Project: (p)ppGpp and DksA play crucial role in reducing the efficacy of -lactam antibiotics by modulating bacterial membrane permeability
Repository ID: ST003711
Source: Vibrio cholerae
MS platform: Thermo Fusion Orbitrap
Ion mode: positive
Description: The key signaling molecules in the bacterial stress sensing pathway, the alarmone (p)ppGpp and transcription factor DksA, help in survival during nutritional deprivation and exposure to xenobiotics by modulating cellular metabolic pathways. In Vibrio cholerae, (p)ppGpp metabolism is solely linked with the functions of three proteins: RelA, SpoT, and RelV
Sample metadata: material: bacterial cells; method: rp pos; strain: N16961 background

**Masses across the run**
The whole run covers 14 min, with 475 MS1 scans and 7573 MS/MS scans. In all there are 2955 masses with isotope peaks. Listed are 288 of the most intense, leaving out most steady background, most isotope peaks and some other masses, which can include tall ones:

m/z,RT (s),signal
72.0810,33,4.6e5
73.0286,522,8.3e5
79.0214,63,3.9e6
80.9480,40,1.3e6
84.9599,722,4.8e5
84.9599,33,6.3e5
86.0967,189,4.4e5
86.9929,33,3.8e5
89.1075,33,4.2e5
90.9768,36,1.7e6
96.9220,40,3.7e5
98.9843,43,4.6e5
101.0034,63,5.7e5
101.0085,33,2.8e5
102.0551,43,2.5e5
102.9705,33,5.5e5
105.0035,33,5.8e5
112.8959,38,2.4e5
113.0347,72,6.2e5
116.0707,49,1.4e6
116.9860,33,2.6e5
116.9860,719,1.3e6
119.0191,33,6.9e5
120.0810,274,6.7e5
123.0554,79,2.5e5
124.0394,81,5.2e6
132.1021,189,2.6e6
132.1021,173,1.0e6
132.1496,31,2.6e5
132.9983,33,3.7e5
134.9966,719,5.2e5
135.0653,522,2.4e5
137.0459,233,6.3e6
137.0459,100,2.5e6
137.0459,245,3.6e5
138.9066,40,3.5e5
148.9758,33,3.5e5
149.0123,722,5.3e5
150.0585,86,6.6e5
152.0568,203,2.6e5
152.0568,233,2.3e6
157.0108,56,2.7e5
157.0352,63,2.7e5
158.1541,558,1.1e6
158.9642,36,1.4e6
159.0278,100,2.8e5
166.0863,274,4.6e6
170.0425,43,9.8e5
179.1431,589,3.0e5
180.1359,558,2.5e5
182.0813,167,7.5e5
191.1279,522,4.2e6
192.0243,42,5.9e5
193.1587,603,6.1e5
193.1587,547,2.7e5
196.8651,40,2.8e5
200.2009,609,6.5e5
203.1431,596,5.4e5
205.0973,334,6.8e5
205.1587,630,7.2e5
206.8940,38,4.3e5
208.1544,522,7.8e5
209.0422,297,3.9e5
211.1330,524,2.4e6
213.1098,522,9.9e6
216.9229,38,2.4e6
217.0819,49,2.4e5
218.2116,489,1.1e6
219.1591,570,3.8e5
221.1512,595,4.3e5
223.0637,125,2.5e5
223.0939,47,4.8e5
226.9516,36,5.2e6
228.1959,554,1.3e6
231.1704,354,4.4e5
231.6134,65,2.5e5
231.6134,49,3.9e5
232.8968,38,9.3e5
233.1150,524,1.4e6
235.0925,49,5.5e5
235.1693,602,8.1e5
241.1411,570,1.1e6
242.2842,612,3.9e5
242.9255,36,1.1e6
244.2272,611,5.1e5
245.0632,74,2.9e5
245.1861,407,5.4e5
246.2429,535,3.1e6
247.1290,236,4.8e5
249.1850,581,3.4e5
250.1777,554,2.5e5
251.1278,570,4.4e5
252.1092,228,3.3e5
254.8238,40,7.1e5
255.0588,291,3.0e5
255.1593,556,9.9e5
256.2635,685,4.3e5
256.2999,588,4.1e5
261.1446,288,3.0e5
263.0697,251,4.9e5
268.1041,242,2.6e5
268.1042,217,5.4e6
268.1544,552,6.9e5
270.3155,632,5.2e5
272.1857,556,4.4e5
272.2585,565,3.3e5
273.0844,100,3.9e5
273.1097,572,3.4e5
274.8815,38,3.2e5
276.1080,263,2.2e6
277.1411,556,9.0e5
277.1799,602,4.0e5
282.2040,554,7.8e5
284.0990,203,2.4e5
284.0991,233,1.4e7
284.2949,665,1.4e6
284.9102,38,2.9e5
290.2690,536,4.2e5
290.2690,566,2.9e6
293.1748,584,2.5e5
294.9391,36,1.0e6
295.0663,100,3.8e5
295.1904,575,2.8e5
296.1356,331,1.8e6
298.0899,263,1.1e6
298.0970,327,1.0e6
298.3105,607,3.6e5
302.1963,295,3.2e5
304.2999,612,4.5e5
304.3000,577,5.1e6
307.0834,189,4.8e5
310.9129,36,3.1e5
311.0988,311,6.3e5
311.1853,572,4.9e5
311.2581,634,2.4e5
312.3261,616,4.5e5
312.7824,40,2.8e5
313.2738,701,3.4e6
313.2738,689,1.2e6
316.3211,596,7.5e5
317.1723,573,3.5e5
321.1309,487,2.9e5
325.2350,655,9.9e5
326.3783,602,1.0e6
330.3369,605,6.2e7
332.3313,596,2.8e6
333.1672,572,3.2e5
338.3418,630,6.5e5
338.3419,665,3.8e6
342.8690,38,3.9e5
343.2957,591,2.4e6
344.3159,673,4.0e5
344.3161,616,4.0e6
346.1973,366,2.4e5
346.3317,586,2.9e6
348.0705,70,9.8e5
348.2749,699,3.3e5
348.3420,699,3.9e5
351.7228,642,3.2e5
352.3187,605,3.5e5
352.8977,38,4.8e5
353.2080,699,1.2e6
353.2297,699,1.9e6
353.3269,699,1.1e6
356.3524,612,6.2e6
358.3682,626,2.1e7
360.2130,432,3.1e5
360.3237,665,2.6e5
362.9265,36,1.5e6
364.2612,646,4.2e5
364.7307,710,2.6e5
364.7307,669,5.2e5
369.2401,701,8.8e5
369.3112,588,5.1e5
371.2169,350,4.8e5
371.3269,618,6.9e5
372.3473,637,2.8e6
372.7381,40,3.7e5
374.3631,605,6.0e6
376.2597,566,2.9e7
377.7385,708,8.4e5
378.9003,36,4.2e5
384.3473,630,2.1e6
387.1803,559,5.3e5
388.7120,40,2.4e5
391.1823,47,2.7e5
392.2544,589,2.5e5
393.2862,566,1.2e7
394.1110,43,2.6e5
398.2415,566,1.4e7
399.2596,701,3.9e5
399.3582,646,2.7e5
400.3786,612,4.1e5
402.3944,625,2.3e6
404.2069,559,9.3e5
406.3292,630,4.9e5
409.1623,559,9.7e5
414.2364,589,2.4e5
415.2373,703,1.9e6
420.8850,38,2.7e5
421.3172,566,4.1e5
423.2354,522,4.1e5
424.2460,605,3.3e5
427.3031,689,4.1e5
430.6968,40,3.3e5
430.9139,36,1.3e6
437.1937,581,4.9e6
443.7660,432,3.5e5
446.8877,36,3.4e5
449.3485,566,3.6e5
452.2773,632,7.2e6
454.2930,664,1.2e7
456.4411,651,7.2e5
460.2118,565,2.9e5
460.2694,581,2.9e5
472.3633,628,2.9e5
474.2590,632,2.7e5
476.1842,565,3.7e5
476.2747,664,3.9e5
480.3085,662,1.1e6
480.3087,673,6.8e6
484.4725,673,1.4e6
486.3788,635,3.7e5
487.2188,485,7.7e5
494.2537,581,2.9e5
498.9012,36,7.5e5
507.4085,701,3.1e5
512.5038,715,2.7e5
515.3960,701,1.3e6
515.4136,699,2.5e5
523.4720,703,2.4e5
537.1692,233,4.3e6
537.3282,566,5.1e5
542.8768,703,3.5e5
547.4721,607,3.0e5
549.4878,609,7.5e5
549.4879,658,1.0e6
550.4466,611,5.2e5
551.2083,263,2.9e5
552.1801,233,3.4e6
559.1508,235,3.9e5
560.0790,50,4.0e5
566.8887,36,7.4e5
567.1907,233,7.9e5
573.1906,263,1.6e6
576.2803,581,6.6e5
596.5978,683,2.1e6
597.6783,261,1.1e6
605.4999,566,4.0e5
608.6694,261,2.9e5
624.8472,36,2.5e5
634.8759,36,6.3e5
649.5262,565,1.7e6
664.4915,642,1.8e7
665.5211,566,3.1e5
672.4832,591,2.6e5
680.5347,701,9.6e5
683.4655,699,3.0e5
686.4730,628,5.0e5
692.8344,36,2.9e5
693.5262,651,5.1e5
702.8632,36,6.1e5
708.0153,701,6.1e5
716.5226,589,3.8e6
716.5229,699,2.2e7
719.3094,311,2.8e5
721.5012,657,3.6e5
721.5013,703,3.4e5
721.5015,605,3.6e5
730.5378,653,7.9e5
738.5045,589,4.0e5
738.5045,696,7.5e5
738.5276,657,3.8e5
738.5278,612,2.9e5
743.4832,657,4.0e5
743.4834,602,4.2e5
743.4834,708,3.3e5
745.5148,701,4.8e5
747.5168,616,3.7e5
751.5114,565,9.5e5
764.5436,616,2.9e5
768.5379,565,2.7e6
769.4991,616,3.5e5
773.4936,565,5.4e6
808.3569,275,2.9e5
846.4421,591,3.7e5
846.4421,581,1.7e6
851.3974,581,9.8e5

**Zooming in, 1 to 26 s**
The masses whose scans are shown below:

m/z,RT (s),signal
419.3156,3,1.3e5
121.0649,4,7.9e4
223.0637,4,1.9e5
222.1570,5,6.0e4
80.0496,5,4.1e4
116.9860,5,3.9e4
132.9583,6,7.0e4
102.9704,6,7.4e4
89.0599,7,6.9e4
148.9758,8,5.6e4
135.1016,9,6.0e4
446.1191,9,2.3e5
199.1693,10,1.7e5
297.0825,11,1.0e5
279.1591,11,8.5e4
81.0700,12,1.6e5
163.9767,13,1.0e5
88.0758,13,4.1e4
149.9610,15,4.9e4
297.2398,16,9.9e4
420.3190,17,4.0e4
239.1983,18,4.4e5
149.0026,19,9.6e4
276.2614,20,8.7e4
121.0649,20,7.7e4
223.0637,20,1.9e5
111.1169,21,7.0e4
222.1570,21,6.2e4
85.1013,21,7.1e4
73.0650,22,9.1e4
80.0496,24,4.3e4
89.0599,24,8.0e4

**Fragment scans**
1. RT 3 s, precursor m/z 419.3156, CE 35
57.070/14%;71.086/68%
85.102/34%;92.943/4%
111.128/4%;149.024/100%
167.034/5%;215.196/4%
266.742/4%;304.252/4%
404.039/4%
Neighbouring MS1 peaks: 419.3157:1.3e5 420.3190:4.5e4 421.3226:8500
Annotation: Tentative formulas, best first: C26H43O4+ 0.79. Top candidate: [M+H]+ of C26H42O4. Under C26H43O4+: assigned ions: 149.024 C8H5O3+, 85.102 C6H13+, 71.086 C5H11+, 57.070 C4H9+. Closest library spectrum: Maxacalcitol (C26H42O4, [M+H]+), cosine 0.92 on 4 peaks; too weak to name it.

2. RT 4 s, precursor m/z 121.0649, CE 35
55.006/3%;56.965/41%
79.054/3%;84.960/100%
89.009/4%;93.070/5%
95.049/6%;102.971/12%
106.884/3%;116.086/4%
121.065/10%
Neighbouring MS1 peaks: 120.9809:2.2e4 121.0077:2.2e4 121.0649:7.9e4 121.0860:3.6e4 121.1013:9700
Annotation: Best ion formula, uncertain: C8H9O+. This spectrum alone may not be enough to confirm it. Much of the strong signal is not assigned to this ion. The spectrum may be mixed.

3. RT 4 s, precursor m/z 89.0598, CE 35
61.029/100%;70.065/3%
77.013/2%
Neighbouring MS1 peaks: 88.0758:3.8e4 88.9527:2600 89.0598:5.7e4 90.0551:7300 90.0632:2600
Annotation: Likely formula C4H8O2 ([M+H]+, ion C4H9O2+). Estimated probability 0.77.
Fragment ions: 61.029: C2H5O2+ (loss of C2H4)
Structure candidates for C4H8O2 [M+H]+, most likely first: Ethyl acetate, CCOC(C)=O (36%); Isopropyl formate, CC(C)OC=O (11%); 1,3-Dioxane, C1COCOC1 (3%); other (50%)

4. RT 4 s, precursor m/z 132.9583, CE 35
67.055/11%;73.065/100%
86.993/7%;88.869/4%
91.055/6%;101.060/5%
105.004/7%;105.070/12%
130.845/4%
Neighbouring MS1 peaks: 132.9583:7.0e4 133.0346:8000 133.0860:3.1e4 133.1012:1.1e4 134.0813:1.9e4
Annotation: No annotation.

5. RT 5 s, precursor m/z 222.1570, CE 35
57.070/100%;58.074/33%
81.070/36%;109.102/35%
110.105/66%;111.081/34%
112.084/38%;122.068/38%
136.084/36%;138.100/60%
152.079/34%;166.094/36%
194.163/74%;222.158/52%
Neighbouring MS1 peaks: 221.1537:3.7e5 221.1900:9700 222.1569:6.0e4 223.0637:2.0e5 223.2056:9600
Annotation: The ion is C14H21O2+. What was isolated is the M+1 isotope of that ion.

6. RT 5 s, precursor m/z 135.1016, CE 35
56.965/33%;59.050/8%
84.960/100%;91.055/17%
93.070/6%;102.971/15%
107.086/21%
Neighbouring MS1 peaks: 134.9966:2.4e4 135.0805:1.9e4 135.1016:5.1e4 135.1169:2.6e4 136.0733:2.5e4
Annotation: Best ion formula, uncertain: C6H15O3+. Much of the strong signal is not assigned to this ion. The spectrum may be mixed.

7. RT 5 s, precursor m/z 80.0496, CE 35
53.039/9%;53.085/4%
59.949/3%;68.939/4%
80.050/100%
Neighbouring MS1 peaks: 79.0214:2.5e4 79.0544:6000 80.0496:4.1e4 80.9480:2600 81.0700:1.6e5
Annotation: The ion is C5H6N+.

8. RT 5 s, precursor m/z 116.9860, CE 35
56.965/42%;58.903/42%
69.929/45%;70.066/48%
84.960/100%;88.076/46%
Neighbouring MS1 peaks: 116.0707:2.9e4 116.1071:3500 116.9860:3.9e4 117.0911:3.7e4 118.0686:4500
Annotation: Reads as inorganic or metal-containing ion. A better scan would help confirm this. Estimated probability 0.78. The spectrum may be mixed.

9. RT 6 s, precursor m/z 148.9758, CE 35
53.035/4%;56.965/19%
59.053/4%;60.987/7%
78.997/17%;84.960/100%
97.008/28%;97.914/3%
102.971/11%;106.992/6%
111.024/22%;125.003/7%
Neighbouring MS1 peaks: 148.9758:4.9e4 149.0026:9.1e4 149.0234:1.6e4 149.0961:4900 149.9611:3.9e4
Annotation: Precursor loses CH2O2 + H2O to 84.960. The spectrum may be mixed.

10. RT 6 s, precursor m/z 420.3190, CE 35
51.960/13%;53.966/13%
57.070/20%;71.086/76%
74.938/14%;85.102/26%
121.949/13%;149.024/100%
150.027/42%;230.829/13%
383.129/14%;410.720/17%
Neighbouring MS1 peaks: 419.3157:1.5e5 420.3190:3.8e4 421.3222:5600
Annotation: [M+H]+ of C26H42O4; a weak lead is Diisononyl phthalate, CC(C)CCCCCCOC(=O)c1ccccc1C(=O)OCCCCCCC(C)C or something close to it. Estimated probability 0.54. Class: Benzene and substituted derivatives. What was isolated is the M+1 isotope of that ion.

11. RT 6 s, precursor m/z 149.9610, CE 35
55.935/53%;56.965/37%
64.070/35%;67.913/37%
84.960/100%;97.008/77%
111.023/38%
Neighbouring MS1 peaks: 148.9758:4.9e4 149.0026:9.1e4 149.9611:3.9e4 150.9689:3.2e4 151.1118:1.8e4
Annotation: Reads as inorganic or metal-containing ion. Estimated probability 0.80.

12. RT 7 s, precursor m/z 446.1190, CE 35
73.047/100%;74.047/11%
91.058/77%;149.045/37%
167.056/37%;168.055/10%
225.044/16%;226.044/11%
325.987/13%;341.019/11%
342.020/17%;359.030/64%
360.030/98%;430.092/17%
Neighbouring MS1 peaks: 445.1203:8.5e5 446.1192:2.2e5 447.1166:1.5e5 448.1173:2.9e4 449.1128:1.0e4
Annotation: Reads as siloxane background ion. Estimated probability 0.95.

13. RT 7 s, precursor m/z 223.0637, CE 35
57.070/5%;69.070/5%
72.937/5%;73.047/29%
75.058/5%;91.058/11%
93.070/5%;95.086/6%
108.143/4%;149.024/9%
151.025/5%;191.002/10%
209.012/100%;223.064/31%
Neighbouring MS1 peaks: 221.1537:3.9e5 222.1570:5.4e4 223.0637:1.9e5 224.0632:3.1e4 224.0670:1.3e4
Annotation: Reads as metal adduct ion. Estimated probability 0.55.

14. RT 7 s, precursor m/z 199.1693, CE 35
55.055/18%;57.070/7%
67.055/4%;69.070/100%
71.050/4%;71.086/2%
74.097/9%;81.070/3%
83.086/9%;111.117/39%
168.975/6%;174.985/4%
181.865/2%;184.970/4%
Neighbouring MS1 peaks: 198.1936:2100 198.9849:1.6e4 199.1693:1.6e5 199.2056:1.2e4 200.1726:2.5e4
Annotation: Likely formula C12H22O2 ([M+H]+, ion C12H23O2+). Estimated probability 0.88.
Fragment ions: 55.055: C4H7+; 57.070: C4H9+; 69.070: C5H9+; 83.086: C6H11+; 111.117: C8H15+ (loss of C4H8O2)

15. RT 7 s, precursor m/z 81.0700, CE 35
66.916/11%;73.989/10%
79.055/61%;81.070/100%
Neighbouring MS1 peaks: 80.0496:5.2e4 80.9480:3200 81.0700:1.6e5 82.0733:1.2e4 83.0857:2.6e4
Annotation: The ion is C6H9+.

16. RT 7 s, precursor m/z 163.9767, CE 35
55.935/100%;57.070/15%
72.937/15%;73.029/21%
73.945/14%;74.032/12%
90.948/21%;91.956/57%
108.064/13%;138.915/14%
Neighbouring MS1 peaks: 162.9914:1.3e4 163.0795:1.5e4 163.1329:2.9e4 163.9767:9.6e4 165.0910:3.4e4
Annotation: Reads as inorganic or metal-containing ion. Estimated probability 0.80.

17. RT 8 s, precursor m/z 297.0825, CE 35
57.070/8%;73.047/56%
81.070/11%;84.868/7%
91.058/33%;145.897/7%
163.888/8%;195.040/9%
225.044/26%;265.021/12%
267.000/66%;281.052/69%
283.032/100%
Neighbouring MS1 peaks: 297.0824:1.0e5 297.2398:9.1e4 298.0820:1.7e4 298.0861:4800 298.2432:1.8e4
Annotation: Low-mass fragments fit 81.070 C6H9+, 57.070 C4H9+.

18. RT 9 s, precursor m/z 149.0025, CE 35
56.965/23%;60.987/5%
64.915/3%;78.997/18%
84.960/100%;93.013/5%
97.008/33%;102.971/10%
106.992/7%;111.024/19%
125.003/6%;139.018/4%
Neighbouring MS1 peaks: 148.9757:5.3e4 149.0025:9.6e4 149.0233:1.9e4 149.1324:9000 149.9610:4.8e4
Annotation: Probably not a sample metabolite as such: calcium adduct ion, CaC5H5N2O+. Estimated probability 0.70. The spectrum may be mixed.

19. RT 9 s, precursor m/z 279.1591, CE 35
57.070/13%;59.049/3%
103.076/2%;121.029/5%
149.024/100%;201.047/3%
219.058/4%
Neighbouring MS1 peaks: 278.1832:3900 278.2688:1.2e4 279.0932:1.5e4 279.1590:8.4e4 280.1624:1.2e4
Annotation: [M+H]+ of C16H22O4; probably Dibutyl phthalate, CCCCOC(=O)c1ccccc1C(=O)OCCCC or a near isomer. Estimated probability 0.82. Class: Benzene and substituted derivatives.
Fragment ions: 57.070: C4H9+; 121.029: C7H5O2+; 149.024: C8H5O3+

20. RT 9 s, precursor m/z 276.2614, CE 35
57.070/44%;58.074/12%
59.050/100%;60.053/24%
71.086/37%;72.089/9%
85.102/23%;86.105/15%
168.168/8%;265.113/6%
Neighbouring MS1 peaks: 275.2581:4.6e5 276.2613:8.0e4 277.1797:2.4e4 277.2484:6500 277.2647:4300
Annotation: Likely formula C16H34O3 ([M+H]+, ion C16H35O3+). What was isolated is the M+1 isotope of that ion. Estimated probability 0.92.

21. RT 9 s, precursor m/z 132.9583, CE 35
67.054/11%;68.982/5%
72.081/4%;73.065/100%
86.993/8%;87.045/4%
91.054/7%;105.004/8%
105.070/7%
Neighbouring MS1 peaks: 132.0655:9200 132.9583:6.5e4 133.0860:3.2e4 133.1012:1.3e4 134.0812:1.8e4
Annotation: Unassigned.

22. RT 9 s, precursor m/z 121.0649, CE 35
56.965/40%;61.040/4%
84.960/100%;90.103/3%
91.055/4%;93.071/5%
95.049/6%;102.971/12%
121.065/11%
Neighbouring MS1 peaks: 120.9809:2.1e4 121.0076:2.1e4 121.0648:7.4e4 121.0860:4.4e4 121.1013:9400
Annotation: The ion is C8H9O+. May be an in-source fragment. Much of the strong signal is not assigned to this ion. The spectrum may be mixed.

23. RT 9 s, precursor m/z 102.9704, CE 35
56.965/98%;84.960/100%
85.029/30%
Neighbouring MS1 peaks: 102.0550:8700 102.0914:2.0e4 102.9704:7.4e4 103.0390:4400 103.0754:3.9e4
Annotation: Reads as inorganic or metal-containing ion. Estimated probability 0.80.

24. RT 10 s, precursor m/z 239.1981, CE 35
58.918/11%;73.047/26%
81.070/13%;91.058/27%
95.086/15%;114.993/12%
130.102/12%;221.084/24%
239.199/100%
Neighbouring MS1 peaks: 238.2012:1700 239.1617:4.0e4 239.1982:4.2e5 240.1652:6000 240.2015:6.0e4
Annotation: Reads as siloxane background ion. Estimated probability 0.95.

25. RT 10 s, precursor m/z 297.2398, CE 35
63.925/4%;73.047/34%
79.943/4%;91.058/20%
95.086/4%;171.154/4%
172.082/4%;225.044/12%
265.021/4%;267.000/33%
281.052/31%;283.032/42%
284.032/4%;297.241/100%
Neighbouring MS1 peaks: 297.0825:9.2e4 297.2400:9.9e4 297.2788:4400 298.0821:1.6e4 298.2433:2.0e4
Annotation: The ion is C16H34NaO3+. Another ion of the same compound would help confirm this. Much of the strong signal is not assigned to this ion.

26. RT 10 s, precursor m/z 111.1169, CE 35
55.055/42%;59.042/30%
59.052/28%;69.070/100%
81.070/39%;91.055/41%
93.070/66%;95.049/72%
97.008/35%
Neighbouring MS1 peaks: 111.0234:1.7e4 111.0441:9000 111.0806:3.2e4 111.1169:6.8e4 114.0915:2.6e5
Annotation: The ion is C8H15+.

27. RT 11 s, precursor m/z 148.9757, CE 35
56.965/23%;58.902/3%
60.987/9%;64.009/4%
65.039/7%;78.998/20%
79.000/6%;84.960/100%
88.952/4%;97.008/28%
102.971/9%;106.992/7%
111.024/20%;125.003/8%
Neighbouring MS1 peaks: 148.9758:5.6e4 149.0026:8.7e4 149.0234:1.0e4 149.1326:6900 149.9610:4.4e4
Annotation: Precursor loses CH2O2 + H2O to 84.960. The spectrum may be mixed.

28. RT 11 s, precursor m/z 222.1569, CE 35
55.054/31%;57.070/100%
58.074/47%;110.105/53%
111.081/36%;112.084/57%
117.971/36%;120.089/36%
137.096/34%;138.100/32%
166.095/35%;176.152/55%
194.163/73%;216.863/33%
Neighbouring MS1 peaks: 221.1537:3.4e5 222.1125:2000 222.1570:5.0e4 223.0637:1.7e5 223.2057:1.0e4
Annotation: The ion is C14H21O2+. What was isolated is the M+1 isotope of that ion.

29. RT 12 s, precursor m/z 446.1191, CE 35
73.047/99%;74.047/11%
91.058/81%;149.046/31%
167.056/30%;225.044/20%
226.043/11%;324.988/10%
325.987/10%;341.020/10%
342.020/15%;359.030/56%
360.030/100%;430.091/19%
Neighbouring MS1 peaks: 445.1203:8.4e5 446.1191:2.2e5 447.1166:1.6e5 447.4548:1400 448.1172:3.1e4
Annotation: Reads as siloxane background ion. Estimated probability 0.95.

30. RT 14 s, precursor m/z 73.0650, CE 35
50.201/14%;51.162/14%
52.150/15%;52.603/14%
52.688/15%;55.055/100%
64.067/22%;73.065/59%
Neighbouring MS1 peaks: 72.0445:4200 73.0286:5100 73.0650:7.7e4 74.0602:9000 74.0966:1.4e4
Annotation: The ion is C4H9O+. Estimated probability 0.99.
Fragment ions: 55.055: C4H7+ (loss of H2O); 73.065: precursor
Structure candidates for C4H8O [M+H]+, most likely first: 2-methylpropanal, CC(C)C=O (11%); Butanone, CCC(C)=O (6%); Butanal, CCCC=O (3%); other (80%)

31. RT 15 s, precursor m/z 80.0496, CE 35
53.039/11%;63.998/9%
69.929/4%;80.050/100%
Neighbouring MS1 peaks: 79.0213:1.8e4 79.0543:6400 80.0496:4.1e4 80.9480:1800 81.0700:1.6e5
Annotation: The ion is C5H6N+.

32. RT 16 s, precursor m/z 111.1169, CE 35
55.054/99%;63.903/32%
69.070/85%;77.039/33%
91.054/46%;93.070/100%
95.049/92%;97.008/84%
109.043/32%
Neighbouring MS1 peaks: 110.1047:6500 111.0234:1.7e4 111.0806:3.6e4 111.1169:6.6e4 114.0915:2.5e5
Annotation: The ion is C8H15+. Much of the strong signal is not assigned to this ion.

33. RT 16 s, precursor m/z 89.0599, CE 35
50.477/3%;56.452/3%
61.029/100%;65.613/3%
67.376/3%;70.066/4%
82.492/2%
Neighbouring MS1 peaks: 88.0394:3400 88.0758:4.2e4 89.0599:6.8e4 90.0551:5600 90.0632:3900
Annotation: [M+H]+ of C4H8O2; a weak lead is Ethyl acetate, CCOC(C)=O or something close to it. Estimated probability 0.51.
Fragment ions: 61.029: C2H5O2+ (loss of C2H4)
Structure candidates for C4H8O2 [M+H]+, most likely first: Ethyl acetate, CCOC(C)=O (48%); other (52%)

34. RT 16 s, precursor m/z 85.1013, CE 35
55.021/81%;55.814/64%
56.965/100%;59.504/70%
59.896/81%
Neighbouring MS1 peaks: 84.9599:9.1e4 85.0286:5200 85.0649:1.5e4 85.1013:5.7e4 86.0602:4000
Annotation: Best ion formula, uncertain: C6H13+. Much of the strong signal is not assigned to this ion. The spectrum may be mixed.

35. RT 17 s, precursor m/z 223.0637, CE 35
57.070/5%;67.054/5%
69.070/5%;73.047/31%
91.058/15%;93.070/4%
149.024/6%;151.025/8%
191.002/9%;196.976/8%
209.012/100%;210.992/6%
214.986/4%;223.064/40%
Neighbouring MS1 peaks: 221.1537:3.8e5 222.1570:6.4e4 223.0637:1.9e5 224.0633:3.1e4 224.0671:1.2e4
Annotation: Reads as metal adduct ion. Estimated probability 0.55.

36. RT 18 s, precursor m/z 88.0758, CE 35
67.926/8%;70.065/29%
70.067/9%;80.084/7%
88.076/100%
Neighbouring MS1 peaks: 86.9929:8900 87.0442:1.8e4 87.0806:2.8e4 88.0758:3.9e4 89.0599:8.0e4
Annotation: Likely formula C4H9NO ([M+H]+, ion C4H10NO+). Estimated probability 0.84.
Fragment ions: 70.065: C4H8N+ (loss of H2O); 88.076: precursor
Structure candidates for C4H9NO [M+H]+, most likely first: 2-(1-Aziridinyl)ethanol, OCCN1CC1 (33%); 2-aminobut-3-en-2-ol, C=CC(C)(N)O (6%); 3-aminobut-3-en-2-ol, C=C(N)C(C)O (4%); other (57%)

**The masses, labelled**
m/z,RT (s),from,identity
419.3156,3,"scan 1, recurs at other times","not assigned (perhaps background, or a peak's tail)"
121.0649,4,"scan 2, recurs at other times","tentatively C8H9O+ (the spectrum may be mixed) (perhaps background, or a peak's tail)"
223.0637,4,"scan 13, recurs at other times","probably a metal adduct ion (perhaps background, or a peak's tail)"
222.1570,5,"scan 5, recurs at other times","perhaps an isotope peak of C14H21O2+ (perhaps background, or a peak's tail)"
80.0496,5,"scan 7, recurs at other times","probably C5H6N+ (perhaps background, or a peak's tail)"
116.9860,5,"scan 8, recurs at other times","probably an inorganic or metal-containing ion (perhaps background, or a peak's tail)"
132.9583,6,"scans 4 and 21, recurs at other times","not assigned (perhaps background, or a peak's tail)"
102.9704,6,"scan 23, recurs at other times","probably an inorganic or metal-containing ion (perhaps background, or a peak's tail)"
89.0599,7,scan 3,probably C4H8O2 [M+H]+
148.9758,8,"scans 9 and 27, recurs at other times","not assigned (perhaps background, or a peak's tail)"
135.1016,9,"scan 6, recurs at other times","tentatively C6H15O3+ (the spectrum may be mixed) (perhaps background, or a peak's tail)"
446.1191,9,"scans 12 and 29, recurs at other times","probably a siloxane background ion (perhaps background, or a peak's tail)"
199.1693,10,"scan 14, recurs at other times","probably C12H22O2 [M+H]+ (perhaps background, or a peak's tail)"
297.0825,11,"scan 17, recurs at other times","not assigned (perhaps background, or a peak's tail)"
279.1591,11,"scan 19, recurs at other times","likely Dibutyl phthalate or an isomer, C16H22O4 [M+H]+, usually a lab contaminant (perhaps background, or a peak's tail)"
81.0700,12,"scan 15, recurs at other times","probably C6H9+ (perhaps background, or a peak's tail)"
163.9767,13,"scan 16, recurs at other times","probably an inorganic or metal-containing ion (perhaps background, or a peak's tail)"
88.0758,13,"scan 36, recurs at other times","probably C4H9NO [M+H]+ (perhaps background, or a peak's tail)"
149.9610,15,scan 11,probably an inorganic or metal-containing ion
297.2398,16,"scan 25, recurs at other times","probably C16H34NaO3+ (the spectrum may be mixed) (perhaps background, or a peak's tail)"
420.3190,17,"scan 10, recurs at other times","perhaps an isotope peak of C26H43O4+ (perhaps background, or a peak's tail)"
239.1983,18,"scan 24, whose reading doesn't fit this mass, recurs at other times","not assigned (perhaps background, or a peak's tail)"
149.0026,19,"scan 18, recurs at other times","probably a calcium adduct ion (perhaps background, or a peak's tail)"
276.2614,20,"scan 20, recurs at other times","perhaps an isotope peak of C16H35O3+ (perhaps background, or a peak's tail)"
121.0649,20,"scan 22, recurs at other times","probably C8H9O+ (the spectrum may be mixed) (perhaps background, or a peak's tail)"
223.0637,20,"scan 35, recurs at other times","probably a metal adduct ion (perhaps background, or a peak's tail)"
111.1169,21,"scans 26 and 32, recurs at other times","probably C8H15+ (perhaps background, or a peak's tail)"
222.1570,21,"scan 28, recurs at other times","perhaps an isotope peak of C14H21O2+ (perhaps background, or a peak's tail)"
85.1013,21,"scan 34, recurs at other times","tentatively C6H13+ (the spectrum may be mixed) (perhaps background, or a peak's tail)"
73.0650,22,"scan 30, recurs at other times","C4H9O+ (perhaps background, or a peak's tail)"
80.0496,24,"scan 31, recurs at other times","probably C5H6N+ (perhaps background, or a peak's tail)"
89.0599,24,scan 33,"tentatively Ethyl acetate or an isomer, C4H8O2 [M+H]+, usually a lab contaminant"